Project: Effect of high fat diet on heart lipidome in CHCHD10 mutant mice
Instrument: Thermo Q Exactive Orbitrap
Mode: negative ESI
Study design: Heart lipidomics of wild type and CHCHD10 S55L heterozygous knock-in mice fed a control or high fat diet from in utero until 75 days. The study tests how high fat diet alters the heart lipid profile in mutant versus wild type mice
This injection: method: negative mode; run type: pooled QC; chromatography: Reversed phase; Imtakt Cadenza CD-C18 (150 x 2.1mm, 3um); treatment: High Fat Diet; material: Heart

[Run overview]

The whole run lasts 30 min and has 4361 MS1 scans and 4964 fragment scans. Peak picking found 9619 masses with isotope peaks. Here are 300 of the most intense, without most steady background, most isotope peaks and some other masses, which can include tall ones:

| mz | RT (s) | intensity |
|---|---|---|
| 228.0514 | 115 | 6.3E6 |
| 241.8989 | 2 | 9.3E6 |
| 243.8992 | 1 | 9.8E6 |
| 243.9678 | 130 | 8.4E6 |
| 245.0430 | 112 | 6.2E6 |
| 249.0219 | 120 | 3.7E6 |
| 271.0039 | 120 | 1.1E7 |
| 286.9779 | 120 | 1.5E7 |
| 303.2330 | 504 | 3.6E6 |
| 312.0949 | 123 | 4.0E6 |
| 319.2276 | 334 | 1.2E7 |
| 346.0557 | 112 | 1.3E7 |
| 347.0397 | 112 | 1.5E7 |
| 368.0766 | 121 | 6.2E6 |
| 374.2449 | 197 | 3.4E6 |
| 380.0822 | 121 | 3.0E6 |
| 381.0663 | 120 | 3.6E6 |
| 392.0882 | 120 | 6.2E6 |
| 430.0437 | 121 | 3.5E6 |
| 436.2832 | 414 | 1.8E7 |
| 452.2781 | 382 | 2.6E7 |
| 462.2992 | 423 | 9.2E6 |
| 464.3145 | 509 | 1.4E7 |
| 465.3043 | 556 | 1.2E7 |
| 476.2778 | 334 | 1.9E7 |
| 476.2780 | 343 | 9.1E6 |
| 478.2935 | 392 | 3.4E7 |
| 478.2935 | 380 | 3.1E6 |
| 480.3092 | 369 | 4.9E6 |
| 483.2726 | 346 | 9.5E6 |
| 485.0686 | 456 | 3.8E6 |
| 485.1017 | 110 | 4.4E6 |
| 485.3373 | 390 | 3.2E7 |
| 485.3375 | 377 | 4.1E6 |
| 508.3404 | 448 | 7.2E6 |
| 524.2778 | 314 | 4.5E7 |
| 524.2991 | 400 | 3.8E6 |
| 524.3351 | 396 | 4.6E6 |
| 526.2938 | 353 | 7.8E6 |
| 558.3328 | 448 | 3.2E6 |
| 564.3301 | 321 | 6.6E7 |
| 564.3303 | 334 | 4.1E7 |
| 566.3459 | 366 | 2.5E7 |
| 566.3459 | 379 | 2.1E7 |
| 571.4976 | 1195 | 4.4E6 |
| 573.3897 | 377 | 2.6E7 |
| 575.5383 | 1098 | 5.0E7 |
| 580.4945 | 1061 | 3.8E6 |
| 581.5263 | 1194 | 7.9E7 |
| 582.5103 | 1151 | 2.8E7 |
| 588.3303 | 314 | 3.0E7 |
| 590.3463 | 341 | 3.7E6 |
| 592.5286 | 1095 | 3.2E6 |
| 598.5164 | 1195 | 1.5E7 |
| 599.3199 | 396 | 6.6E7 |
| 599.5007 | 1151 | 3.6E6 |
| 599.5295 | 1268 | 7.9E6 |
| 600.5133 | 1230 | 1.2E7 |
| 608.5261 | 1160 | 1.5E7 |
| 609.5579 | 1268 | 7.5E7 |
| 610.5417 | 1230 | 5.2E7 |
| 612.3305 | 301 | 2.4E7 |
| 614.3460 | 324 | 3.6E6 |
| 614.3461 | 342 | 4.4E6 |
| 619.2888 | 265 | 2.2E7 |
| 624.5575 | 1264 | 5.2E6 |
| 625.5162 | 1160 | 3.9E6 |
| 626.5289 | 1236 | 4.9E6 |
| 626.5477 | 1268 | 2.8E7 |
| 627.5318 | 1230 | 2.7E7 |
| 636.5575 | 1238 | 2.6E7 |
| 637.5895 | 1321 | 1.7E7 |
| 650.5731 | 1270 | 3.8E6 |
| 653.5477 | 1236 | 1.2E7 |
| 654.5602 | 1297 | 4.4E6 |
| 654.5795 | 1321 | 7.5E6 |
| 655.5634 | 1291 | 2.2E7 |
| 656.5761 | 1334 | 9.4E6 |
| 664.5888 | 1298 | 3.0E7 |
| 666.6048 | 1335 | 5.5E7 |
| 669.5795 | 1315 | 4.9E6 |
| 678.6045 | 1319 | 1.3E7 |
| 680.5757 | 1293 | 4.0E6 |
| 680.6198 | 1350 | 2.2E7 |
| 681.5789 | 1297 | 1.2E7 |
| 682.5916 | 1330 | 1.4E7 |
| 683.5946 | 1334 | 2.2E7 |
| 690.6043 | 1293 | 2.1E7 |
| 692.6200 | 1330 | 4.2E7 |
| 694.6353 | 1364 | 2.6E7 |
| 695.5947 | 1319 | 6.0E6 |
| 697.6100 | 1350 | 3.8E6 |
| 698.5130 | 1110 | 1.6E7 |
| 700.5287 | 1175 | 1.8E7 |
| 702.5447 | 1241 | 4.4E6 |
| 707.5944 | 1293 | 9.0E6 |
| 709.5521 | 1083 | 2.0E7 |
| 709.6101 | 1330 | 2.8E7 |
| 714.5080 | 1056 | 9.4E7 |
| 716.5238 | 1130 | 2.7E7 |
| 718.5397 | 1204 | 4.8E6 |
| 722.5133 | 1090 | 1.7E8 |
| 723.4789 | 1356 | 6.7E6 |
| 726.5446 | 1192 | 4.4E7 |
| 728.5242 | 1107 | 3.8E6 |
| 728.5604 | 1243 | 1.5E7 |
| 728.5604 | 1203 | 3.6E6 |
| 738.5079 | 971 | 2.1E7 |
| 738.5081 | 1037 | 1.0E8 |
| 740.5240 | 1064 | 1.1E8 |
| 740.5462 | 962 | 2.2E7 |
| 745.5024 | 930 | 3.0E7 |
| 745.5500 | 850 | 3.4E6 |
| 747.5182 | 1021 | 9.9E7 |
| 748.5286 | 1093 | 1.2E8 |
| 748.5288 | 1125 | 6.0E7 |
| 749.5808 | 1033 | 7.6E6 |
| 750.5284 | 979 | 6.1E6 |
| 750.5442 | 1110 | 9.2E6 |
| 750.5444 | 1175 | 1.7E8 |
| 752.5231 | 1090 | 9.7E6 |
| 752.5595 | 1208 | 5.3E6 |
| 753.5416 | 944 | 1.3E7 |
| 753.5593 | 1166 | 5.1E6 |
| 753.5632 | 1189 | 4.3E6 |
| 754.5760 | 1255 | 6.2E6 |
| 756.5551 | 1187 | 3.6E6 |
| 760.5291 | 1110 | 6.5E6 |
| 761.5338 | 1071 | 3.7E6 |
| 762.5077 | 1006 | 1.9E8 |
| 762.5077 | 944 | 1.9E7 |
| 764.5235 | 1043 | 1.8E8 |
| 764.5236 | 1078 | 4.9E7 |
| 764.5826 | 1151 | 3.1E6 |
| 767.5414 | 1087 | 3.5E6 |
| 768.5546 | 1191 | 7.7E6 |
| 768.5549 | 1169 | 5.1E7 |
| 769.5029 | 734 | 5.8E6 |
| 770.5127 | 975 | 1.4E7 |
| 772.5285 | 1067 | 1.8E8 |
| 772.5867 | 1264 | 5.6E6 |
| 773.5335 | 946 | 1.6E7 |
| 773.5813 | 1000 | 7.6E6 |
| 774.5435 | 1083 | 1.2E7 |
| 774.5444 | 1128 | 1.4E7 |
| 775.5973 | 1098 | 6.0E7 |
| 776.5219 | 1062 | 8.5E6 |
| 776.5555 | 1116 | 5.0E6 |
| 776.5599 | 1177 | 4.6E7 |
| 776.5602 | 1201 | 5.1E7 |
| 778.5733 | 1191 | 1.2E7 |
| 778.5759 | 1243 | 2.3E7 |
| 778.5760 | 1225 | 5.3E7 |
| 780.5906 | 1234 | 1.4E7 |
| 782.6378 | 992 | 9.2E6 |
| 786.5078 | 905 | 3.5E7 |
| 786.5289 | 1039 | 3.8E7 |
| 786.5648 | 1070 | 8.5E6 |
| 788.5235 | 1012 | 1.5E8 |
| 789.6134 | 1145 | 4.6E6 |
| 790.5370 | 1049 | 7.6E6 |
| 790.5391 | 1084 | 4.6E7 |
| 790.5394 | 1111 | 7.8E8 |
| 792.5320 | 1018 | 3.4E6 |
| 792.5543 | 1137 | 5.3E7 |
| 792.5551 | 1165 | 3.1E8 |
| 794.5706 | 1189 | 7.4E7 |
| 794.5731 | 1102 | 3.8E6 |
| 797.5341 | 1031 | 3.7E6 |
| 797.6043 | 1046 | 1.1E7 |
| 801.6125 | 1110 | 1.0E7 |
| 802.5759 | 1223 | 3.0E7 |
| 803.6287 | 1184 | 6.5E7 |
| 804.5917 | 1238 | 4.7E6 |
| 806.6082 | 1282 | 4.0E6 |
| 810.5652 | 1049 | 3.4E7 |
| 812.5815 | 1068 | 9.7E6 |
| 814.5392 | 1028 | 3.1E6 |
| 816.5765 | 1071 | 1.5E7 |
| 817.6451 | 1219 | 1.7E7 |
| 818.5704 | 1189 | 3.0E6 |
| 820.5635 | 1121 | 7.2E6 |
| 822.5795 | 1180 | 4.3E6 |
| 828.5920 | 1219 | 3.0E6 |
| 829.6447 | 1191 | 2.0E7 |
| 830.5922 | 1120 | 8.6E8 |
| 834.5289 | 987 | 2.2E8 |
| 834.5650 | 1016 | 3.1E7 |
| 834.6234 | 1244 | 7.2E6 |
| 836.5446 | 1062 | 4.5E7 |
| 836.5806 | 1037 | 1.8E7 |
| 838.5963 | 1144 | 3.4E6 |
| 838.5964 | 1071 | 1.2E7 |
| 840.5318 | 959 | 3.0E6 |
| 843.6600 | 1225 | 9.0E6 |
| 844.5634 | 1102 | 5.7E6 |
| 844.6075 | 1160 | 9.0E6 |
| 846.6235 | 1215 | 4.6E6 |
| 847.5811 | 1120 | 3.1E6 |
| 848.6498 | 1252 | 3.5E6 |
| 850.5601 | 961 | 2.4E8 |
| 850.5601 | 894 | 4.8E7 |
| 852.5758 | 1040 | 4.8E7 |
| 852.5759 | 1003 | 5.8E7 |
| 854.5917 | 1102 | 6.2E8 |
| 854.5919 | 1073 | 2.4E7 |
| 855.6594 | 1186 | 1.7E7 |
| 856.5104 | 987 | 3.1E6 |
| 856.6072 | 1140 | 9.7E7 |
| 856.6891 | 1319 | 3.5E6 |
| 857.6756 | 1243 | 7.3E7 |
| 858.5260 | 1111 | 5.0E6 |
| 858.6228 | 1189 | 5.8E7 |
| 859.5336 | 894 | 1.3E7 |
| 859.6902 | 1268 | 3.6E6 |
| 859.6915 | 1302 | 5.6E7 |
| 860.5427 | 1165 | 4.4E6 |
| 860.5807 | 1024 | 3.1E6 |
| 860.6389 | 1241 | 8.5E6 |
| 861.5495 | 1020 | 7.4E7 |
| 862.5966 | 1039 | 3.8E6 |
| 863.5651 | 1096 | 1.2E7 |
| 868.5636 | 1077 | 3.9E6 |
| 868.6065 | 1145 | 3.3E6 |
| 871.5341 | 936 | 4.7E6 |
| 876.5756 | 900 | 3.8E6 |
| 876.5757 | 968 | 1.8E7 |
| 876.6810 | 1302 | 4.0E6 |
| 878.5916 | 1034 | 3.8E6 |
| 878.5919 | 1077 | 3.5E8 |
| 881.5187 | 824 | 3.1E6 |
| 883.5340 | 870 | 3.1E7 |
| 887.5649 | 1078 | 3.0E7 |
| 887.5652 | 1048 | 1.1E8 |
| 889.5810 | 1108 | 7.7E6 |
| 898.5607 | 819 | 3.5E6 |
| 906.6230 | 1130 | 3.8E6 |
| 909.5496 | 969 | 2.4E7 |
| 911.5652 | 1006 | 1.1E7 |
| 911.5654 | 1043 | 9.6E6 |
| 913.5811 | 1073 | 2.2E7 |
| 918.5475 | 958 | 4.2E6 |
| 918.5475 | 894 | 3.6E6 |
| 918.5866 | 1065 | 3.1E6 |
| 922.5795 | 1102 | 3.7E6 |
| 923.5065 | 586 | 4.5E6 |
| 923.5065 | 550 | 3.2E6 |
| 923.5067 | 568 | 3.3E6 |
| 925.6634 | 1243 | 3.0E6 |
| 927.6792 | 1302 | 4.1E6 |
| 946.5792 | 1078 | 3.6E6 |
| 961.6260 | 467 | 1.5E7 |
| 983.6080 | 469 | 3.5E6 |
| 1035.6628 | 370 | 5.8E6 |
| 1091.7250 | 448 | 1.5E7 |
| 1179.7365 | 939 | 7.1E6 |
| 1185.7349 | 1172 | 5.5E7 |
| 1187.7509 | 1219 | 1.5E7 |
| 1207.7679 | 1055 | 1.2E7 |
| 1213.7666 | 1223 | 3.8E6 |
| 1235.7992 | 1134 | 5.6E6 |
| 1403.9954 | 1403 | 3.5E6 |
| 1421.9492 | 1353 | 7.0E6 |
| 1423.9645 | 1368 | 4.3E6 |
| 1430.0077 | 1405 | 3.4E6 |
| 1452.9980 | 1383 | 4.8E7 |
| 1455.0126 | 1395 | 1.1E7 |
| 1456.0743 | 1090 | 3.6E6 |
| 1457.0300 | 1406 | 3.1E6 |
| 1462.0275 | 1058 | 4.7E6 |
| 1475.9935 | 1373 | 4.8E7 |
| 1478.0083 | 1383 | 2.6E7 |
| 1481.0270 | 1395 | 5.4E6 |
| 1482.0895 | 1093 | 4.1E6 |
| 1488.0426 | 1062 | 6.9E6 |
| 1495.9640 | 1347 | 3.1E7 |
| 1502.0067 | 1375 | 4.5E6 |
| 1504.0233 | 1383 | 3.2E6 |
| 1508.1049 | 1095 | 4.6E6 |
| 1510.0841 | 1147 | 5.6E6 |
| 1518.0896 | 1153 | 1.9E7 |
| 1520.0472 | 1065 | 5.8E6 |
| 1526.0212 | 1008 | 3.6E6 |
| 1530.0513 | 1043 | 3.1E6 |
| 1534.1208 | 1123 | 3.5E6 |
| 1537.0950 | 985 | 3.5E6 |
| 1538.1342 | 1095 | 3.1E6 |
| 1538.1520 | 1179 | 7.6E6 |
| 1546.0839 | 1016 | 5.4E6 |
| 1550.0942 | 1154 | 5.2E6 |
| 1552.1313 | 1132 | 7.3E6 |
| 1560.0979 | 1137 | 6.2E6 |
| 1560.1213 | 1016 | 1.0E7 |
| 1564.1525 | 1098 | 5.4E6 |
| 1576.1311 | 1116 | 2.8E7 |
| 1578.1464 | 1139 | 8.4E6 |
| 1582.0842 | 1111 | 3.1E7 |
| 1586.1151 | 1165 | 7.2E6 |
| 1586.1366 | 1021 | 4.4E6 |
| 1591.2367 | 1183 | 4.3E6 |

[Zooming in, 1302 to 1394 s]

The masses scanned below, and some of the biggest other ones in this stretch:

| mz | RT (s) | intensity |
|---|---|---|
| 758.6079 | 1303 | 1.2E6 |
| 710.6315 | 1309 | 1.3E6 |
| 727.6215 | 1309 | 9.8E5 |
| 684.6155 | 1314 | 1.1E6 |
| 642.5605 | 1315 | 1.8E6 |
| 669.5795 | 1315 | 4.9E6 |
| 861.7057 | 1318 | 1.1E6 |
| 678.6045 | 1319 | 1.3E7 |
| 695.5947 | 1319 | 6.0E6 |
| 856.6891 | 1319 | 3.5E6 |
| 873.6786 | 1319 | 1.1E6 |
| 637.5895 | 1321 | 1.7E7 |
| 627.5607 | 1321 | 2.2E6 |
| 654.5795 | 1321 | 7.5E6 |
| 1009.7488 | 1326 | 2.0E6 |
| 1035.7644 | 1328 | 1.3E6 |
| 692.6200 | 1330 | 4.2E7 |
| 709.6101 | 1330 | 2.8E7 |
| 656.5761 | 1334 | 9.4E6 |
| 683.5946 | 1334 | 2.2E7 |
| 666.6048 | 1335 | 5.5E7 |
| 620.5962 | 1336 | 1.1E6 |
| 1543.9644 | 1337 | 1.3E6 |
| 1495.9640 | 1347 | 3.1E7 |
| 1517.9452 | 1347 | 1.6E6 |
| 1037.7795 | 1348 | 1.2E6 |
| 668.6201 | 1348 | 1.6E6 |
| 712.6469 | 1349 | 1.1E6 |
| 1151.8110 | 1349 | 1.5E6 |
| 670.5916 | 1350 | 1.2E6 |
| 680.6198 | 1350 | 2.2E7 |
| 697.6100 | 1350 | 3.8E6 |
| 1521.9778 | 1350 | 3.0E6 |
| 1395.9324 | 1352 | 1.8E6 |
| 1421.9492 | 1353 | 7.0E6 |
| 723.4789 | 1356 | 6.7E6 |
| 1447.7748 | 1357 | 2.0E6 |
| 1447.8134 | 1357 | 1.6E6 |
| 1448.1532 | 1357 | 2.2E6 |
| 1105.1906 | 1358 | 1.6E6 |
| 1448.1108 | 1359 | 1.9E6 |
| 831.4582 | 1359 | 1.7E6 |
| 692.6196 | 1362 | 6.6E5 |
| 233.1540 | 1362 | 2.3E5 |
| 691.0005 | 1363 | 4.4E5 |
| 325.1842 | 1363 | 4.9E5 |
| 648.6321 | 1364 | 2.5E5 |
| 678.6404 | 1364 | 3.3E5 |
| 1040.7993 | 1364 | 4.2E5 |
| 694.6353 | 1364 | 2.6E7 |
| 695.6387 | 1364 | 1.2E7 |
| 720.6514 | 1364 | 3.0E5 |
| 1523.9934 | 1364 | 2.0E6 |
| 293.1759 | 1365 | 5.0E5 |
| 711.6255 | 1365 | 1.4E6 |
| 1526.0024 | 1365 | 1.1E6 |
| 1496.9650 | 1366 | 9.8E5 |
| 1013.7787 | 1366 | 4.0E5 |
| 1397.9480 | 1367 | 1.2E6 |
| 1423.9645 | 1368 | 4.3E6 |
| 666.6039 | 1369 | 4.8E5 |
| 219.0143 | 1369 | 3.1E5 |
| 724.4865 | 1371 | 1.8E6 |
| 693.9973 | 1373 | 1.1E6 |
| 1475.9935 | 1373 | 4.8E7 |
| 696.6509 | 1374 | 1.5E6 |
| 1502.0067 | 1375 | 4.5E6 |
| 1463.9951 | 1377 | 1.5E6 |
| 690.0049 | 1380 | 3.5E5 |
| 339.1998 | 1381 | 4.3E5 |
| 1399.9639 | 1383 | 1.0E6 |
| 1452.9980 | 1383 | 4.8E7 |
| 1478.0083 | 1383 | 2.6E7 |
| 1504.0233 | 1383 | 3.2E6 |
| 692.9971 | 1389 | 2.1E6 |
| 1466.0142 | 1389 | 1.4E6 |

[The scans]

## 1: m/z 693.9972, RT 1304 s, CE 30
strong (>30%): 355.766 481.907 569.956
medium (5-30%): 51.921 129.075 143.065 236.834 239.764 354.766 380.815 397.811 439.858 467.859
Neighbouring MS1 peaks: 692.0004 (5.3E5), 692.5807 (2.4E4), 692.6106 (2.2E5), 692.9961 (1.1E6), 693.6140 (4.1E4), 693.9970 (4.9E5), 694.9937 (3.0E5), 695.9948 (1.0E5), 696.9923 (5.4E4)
Likely inorganic or metal-containing ion.

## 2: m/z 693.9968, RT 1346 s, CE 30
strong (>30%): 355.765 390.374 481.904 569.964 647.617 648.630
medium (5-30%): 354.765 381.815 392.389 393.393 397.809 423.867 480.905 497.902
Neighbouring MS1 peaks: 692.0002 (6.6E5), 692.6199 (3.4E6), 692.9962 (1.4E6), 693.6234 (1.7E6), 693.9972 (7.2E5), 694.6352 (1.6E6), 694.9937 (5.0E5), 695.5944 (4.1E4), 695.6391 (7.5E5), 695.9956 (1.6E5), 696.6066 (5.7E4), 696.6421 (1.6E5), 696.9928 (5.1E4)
Likely inorganic or metal-containing ion. The spectrum may be mixed.

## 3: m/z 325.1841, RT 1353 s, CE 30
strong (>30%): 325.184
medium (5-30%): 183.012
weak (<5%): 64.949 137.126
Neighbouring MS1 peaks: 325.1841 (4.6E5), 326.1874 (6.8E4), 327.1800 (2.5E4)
Likely formula C18H30O3S ([M-H]-, ion C18H29O3S-).
Peak assignments:
  183.012 C8H7O3S-
  325.184 C18H29O3S- precursor

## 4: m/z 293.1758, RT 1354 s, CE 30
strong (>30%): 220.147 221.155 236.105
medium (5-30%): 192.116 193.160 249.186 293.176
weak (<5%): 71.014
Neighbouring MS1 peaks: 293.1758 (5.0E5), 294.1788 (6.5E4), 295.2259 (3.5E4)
Likely CC(C)(C)C1=CC(O)(CCC(=O)O)C=C(C(C)(C)C)C1=O or a close isomer (C17H26O4, [M-H]-). Likely class: Prenol lipids.
Peak assignments:
  71.014 C3H3O2-
  193.160 C13H21O-
  220.147 C14H20O2-•
  221.155 C14H21O2-
  236.105 C13H16O4-•
  249.186 C16H25O2-
  293.176 C17H25O4- precursor
Chance of each structure for C17H26O4 [M-H]-:
  CC(C)(C)C1=CC(O)(CCC(=O)O)C=C(C(C)(C)C)C1=O 0.46
  not listed 0.54

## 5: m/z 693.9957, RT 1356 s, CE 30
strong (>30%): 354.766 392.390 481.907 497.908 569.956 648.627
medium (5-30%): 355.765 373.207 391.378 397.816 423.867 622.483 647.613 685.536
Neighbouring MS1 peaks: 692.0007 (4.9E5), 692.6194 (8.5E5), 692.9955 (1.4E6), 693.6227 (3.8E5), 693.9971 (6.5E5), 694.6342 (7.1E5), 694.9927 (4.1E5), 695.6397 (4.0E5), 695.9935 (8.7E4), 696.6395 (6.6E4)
Likely inorganic or metal-containing ion. The spectrum may be mixed.

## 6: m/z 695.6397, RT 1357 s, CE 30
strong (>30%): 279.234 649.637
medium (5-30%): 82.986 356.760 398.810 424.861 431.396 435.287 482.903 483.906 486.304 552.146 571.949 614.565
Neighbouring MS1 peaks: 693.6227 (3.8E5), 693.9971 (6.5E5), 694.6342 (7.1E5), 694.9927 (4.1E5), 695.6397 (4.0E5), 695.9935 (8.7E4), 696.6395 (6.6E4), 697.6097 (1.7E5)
Composition C43H84NO5-; not identified further. The selected precursor is its M+1 isotope peak. The spectrum may be mixed.

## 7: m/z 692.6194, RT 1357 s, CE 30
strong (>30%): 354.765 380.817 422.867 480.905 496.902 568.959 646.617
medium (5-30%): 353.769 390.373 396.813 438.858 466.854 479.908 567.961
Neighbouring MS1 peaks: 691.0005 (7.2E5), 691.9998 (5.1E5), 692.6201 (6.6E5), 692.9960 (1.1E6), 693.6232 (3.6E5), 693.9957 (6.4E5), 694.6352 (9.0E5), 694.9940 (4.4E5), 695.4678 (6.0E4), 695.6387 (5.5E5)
Composition C43H82NO5-; not identified further. Some main peaks are unassigned, so the spectrum may be mixed. The spectrum may be mixed.

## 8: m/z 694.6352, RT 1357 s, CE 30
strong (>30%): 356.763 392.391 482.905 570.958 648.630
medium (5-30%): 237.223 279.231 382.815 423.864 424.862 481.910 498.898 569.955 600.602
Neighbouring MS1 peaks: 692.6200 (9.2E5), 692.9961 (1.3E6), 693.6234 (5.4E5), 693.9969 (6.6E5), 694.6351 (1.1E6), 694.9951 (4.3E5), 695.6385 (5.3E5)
Composition C43H84NO5-; not identified further.
Peak assignments:
  237.223 C16H29O-
  392.391 C26H50NO-
  648.630 C42H82NO3-

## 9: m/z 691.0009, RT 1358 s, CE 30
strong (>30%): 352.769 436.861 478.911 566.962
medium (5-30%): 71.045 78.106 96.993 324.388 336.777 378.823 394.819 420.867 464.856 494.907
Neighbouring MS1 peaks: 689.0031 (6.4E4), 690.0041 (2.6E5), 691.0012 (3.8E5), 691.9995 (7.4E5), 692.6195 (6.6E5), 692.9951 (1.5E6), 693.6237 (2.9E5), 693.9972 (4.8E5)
Likely inorganic or metal-containing ion.

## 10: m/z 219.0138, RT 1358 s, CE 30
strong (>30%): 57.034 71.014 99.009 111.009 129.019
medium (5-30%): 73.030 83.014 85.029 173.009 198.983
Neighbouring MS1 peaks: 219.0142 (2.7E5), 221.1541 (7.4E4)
Composition C7H7O8-; not identified further.
Peak assignments:
  57.034 C3H5O-
  71.014 C3H3O2-
  73.030 C3H5O2-
  83.014 C4H3O2-
  85.029 C4H5O2-
  99.009 C4H3O3-
  111.009 C5H3O3-
  129.019 C5H5O4-
  173.009 C6H5O6-

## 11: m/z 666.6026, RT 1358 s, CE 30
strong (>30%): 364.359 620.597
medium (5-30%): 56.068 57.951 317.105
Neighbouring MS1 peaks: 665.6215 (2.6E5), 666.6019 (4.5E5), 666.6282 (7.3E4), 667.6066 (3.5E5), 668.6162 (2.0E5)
Tentative composition C41H80NO5-.
Peak assignments:
  364.359 C24H46NO-
  620.597 C40H78NO3-

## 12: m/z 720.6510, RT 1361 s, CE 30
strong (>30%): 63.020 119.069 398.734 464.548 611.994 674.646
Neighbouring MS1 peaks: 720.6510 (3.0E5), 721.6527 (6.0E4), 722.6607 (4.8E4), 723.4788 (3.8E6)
Tentative composition C45H86NO5-. Some main peaks are unassigned, so the spectrum may be mixed.

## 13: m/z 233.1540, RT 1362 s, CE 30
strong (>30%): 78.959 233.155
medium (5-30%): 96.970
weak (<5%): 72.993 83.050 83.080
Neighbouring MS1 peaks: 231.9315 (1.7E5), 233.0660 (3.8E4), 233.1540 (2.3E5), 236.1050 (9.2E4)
No confident match or formula.

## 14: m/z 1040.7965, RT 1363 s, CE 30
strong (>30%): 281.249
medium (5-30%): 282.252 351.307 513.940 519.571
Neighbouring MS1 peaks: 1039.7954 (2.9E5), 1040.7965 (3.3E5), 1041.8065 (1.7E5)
Tentative composition C60H112O11P-. The selected precursor is its M+1 isotope peak.

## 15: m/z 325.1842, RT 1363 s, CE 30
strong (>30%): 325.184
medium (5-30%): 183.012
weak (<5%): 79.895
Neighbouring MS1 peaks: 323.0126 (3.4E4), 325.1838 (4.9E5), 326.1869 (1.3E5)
Tentative composition C18H29O3S-. Likely class: Benzene and substituted derivatives. A better scan would help confirm this.
Peak assignments:
  183.012 C8H7O3S-
  325.184 C18H29O3S- precursor
Chance of each structure for C18H30O3S [M-H]-:
  Dodecylbenzenesulfonic acid, CCCCCCCCCCCCc1ccc(S(=O)(=O)O)cc1 0.20
  4-dodecan-3-ylbenzenesulfonic acid, CCCCCCCCCC(CC)c1ccc(S(=O)(=O)O)cc1 0.06
  not listed 0.74

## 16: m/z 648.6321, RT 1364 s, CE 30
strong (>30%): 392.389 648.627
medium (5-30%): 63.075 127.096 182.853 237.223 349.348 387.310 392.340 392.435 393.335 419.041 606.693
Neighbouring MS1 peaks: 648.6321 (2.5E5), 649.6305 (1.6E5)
A weak lead: Cer 42:1;O2, C42H83NO3, [M-H]-. A better scan would help confirm this.
Peak assignments:
  237.223 C16H29O-
  349.348 C24H45O-
  392.389 C26H50NO-
  648.627 C42H82NO3- precursor

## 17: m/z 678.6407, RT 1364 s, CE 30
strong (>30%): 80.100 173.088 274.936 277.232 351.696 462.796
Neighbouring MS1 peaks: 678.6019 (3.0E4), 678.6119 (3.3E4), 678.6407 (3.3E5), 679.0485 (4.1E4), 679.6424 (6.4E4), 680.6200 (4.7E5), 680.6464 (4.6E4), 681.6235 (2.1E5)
Tentative composition C43H84NO4-. This ion alone may not settle the call. Some main peaks are unassigned, so the spectrum may be mixed.

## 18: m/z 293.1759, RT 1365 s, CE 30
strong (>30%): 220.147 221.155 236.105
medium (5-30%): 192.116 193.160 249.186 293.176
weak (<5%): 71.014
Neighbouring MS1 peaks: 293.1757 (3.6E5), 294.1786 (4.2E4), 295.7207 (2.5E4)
Likely CC(C)(C)C1=CC(O)(CCC(=O)O)C=C(C(C)(C)C)C1=O or a close isomer (C17H26O4, [M-H]-).
Peak assignments:
  71.014 C3H3O2-
  193.160 C13H21O-
  220.147 C14H20O2-•
  221.155 C14H21O2-
  236.105 C13H16O4-•
  249.186 C16H25O2-
  293.176 C17H25O4- precursor
Chance of each structure for C17H26O4 [M-H]-:
  CC(C)(C)C1=CC(O)(CCC(=O)O)C=C(C(C)(C)C)C1=O 0.46
  not listed 0.54

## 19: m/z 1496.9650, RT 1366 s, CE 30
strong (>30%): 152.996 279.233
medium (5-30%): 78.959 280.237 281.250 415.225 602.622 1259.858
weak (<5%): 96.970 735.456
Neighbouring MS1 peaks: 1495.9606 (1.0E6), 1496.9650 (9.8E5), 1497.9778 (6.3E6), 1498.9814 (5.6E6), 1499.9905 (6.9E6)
Likely the lipid CL 76:12 (C85H142O17P2, [M-H]-). The selected precursor is its M+1 isotope peak.

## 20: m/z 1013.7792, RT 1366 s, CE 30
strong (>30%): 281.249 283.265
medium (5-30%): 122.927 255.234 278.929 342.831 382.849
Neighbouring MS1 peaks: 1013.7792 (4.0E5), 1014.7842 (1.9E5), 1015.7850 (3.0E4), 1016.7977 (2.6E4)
Likely formula C58H111O11P ([M-H]-, ion C58H110O11P-). Likely class: Glycerophospholipids.
Peak assignments:
  255.234 C16H31O2-
  281.249 C18H33O2-
  283.265 C18H35O2-
Chance of each structure for C58H111O11P [M-H]-:
  CCCCCCCCC=CCCCCCCCC(=O)OC(COC(=O)CCCCCCCCCCCCCCC)COP(=O)(O)OCC(CO)OC(=O)CCCCCCCCCCCCCCCCC 0.18
  CCCCCCCCC=CCCCCCCCC(=O)OC(COC(=O)CCCCCCCCCCCCCCCCC)COP(=O)(O)OCC(CO)OC(=O)CCCCCCCCCCCCCCC 0.17
  not listed 0.65

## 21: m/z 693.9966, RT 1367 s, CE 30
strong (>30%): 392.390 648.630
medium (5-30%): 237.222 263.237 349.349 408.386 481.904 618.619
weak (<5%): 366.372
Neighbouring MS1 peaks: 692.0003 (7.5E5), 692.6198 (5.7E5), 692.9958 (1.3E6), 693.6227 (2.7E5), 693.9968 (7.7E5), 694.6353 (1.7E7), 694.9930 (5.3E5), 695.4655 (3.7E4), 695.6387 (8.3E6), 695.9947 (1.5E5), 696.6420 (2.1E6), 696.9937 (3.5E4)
Likely inorganic or metal-containing ion. A better scan would help confirm this. The spectrum may be mixed.

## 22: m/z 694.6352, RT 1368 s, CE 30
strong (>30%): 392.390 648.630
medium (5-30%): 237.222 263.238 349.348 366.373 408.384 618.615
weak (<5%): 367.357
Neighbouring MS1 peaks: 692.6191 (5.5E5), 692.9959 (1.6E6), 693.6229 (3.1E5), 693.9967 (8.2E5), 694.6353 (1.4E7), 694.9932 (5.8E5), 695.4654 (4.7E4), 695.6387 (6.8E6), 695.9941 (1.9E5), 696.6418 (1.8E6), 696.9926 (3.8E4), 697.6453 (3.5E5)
Composition C43H84NO5-; not identified further. Likely class: Sphingolipids.
Peak assignments:
  237.222 C16H29O-
  263.238 C18H31O-
  349.348 C24H45O-
  392.390 C26H50NO-
  408.384 C26H50NO2-
  648.630 C42H82NO3-

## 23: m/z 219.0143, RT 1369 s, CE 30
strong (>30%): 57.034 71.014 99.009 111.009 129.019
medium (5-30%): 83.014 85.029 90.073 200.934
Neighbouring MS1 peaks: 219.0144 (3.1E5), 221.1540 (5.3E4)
Composition C7H7O8-; not identified further.
Peak assignments:
  57.034 C3H5O-
  71.014 C3H3O2-
  83.014 C4H3O2-
  85.029 C4H5O2-
  99.009 C4H3O3-
  111.009 C5H3O3-
  129.019 C5H5O4-

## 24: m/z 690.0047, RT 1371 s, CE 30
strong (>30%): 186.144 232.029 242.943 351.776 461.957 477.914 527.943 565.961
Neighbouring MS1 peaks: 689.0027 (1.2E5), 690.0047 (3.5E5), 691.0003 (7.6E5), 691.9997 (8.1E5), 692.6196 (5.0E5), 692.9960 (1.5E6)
Likely inorganic or metal-containing ion.

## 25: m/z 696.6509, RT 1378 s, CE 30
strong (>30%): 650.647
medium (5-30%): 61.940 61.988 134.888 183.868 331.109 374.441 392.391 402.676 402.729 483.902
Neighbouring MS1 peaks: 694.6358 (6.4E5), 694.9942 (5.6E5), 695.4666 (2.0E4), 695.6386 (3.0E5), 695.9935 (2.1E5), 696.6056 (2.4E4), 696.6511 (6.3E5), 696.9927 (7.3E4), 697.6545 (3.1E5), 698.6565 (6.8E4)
Composition C43H86NO5-; not identified further.
Peak assignments:
  650.647 C42H84NO3-

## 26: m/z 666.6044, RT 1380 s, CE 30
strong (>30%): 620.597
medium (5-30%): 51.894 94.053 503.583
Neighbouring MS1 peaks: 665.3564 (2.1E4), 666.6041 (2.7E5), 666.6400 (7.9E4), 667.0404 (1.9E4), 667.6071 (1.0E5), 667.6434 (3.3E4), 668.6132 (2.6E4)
Composition C41H80NO5-; not identified further. Likely class: Sphingolipids.
Peak assignments:
  620.597 C40H78NO3-

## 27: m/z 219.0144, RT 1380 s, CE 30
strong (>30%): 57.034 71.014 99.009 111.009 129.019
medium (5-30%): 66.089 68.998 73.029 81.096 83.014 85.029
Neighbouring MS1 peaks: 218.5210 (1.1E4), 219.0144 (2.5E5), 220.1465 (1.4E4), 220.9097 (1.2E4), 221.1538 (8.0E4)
Composition C7H7O8-; not identified further.
Peak assignments:
  57.034 C3H5O-
  68.998 C3HO2-
  71.014 C3H3O2-
  73.029 C3H5O2-
  83.014 C4H3O2-
  85.029 C4H5O2-
  99.009 C4H3O3-
  111.009 C5H3O3-
  129.019 C5H5O4-

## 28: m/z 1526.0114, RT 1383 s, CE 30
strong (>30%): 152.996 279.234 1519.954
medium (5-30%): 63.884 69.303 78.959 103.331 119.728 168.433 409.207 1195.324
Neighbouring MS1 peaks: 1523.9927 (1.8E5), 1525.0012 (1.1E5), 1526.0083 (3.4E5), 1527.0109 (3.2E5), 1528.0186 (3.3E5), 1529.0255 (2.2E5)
Tentative composition C87H147O17P2-. Likely class: Glycerophospholipids.
Peak assignments:
  78.959 O3P-
  152.996 C3H6O5P-
  279.234 C18H31O2-

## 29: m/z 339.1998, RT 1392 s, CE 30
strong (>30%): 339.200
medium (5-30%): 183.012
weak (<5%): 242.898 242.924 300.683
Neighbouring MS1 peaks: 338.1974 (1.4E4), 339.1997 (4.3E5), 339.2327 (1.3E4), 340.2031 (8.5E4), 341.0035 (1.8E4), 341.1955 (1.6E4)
Tentative composition C19H31O3S-.
Peak assignments:
  183.012 C8H7O3S-
  339.200 C19H31O3S- precursor
Chance of each structure for C19H32O3S [M-H]-:
  4-tridecan-3-ylbenzenesulfonic acid, CCCCCCCCCCC(CC)c1ccc(S(=O)(=O)O)cc1 0.11
  not listed 0.89

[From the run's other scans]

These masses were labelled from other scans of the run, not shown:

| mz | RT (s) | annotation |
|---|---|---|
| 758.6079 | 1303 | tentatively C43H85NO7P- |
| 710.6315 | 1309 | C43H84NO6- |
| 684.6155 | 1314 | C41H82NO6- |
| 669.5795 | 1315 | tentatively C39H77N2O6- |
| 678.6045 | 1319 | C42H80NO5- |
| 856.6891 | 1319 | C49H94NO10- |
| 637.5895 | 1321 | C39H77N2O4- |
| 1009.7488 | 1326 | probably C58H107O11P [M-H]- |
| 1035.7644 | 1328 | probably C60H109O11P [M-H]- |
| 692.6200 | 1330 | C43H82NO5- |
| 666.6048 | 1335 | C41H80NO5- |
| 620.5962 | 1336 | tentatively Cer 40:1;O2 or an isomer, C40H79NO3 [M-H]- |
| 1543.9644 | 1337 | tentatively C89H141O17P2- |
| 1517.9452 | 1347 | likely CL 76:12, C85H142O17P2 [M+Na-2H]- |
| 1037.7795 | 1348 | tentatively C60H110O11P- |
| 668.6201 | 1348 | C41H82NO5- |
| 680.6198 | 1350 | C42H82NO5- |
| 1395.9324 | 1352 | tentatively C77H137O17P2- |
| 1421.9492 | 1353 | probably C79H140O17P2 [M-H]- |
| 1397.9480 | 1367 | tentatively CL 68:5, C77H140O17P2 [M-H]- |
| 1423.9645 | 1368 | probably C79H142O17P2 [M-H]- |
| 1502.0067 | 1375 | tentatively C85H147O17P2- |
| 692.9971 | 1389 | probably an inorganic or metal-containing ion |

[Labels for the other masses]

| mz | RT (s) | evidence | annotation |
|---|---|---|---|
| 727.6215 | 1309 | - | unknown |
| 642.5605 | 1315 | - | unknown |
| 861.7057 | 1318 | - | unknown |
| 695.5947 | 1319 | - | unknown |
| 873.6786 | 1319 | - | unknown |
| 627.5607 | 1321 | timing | probably [M+Cl]- of the molecule that gives 637.5895 (C38H76N2O2) |
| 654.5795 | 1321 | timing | probably [M+NO3]- of the molecule that gives 637.5895 (C38H76N2O2) |
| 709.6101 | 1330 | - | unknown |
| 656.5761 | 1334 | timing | probably [M+Cl]- of the molecule that gives 666.6048 (C40H79NO3) |
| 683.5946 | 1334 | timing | probably [M+NO3]- of the molecule that gives 666.6048 (C40H79NO3) |
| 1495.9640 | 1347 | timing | probably [M-H]- of the molecule that gives 1517.9452 (likely CL 76:12) |
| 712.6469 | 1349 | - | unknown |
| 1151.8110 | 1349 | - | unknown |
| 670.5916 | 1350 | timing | probably [M+Cl]- of the molecule that gives 680.6198 (C41H81NO3) |
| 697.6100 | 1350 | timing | probably [M+NO3]- of the molecule that gives 680.6198 (C41H81NO3) |
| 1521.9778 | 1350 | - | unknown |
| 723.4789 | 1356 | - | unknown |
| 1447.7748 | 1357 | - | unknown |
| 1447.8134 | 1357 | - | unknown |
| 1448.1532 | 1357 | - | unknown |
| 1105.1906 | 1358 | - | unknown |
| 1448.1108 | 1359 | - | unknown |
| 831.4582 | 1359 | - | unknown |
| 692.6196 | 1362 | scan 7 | probably C43H82NO5- (the spectrum may be mixed) |
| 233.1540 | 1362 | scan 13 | unknown |
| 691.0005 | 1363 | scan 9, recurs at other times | probably an inorganic or metal-containing ion (perhaps background, or a peak's tail) |
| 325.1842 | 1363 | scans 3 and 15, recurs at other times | probably C18H30O3S [M-H]- (perhaps background, or a peak's tail) |
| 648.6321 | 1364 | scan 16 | tentatively Cer 42:1;O2, C42H83NO3 [M-H]- |
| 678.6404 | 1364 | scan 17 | tentatively C43H84NO4- (the spectrum may be mixed) |
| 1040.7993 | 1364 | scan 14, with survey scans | probably an isotope peak of 1039.7948 |
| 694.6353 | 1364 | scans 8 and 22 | C43H84NO5- |
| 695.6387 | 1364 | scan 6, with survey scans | probably an isotope peak of 694.6353 |
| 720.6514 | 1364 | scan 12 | tentatively C45H86NO5- (the spectrum may be mixed) |
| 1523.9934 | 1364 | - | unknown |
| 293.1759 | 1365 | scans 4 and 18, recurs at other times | likely CC(C)(C)C1=CC(O)(CCC(=O)O)C=C(C(C)(C)C)C1=O or an isomer, C17H26O4 [M-H]-, usually a lab contaminant (perhaps background, or a peak's tail) |
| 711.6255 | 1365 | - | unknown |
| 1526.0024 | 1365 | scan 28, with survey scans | probably an isotope peak of 1523.9934, and not the ion that its scan alone suggests |
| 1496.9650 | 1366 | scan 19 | perhaps an isotope peak of C85H141O17P2- |
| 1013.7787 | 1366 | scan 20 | probably C58H111O11P [M-H]- |
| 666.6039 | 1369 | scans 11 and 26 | tentatively C41H80NO5- |
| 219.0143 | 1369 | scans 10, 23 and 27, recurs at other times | C7H7O8- (perhaps background, or a peak's tail) |
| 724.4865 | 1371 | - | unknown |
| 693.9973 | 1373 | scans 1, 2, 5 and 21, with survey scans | probably an isotope peak of 692.9971 |
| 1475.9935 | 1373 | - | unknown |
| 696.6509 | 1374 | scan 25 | C43H86NO5- |
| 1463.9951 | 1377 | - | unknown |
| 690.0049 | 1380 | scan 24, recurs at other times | probably an inorganic or metal-containing ion (perhaps background, or a peak's tail) |
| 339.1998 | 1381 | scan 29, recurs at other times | tentatively C19H31O3S- (perhaps background, or a peak's tail) |
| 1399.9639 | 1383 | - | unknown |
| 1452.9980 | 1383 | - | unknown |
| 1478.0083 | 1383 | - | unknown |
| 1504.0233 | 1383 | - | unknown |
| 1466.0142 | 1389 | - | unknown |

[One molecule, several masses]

- At 1321 s, 3 masses probably come from one molecule, C38H76N2O2: 637.5895 [M+HCOO]-, 627.5607 [M+Cl]- and 654.5795 [M+NO3]-.
- At 1335 s, 3 masses probably come from one molecule, C40H79NO3: 666.6048 [M+HCOO]-, 656.5761 [M+Cl]- and 683.5946 [M+NO3]-.
- At 1347 s, 2 masses probably come from one molecule, likely CL 76:12 (C85H142O17P2): 1517.9452 [M+Na-2H]- and 1495.9640 [M-H]-.
- At 1350 s, 3 masses probably come from one molecule, C41H81NO3: 680.6198 [M+HCOO]-, 670.5916 [M+Cl]- and 697.6100 [M+NO3]-.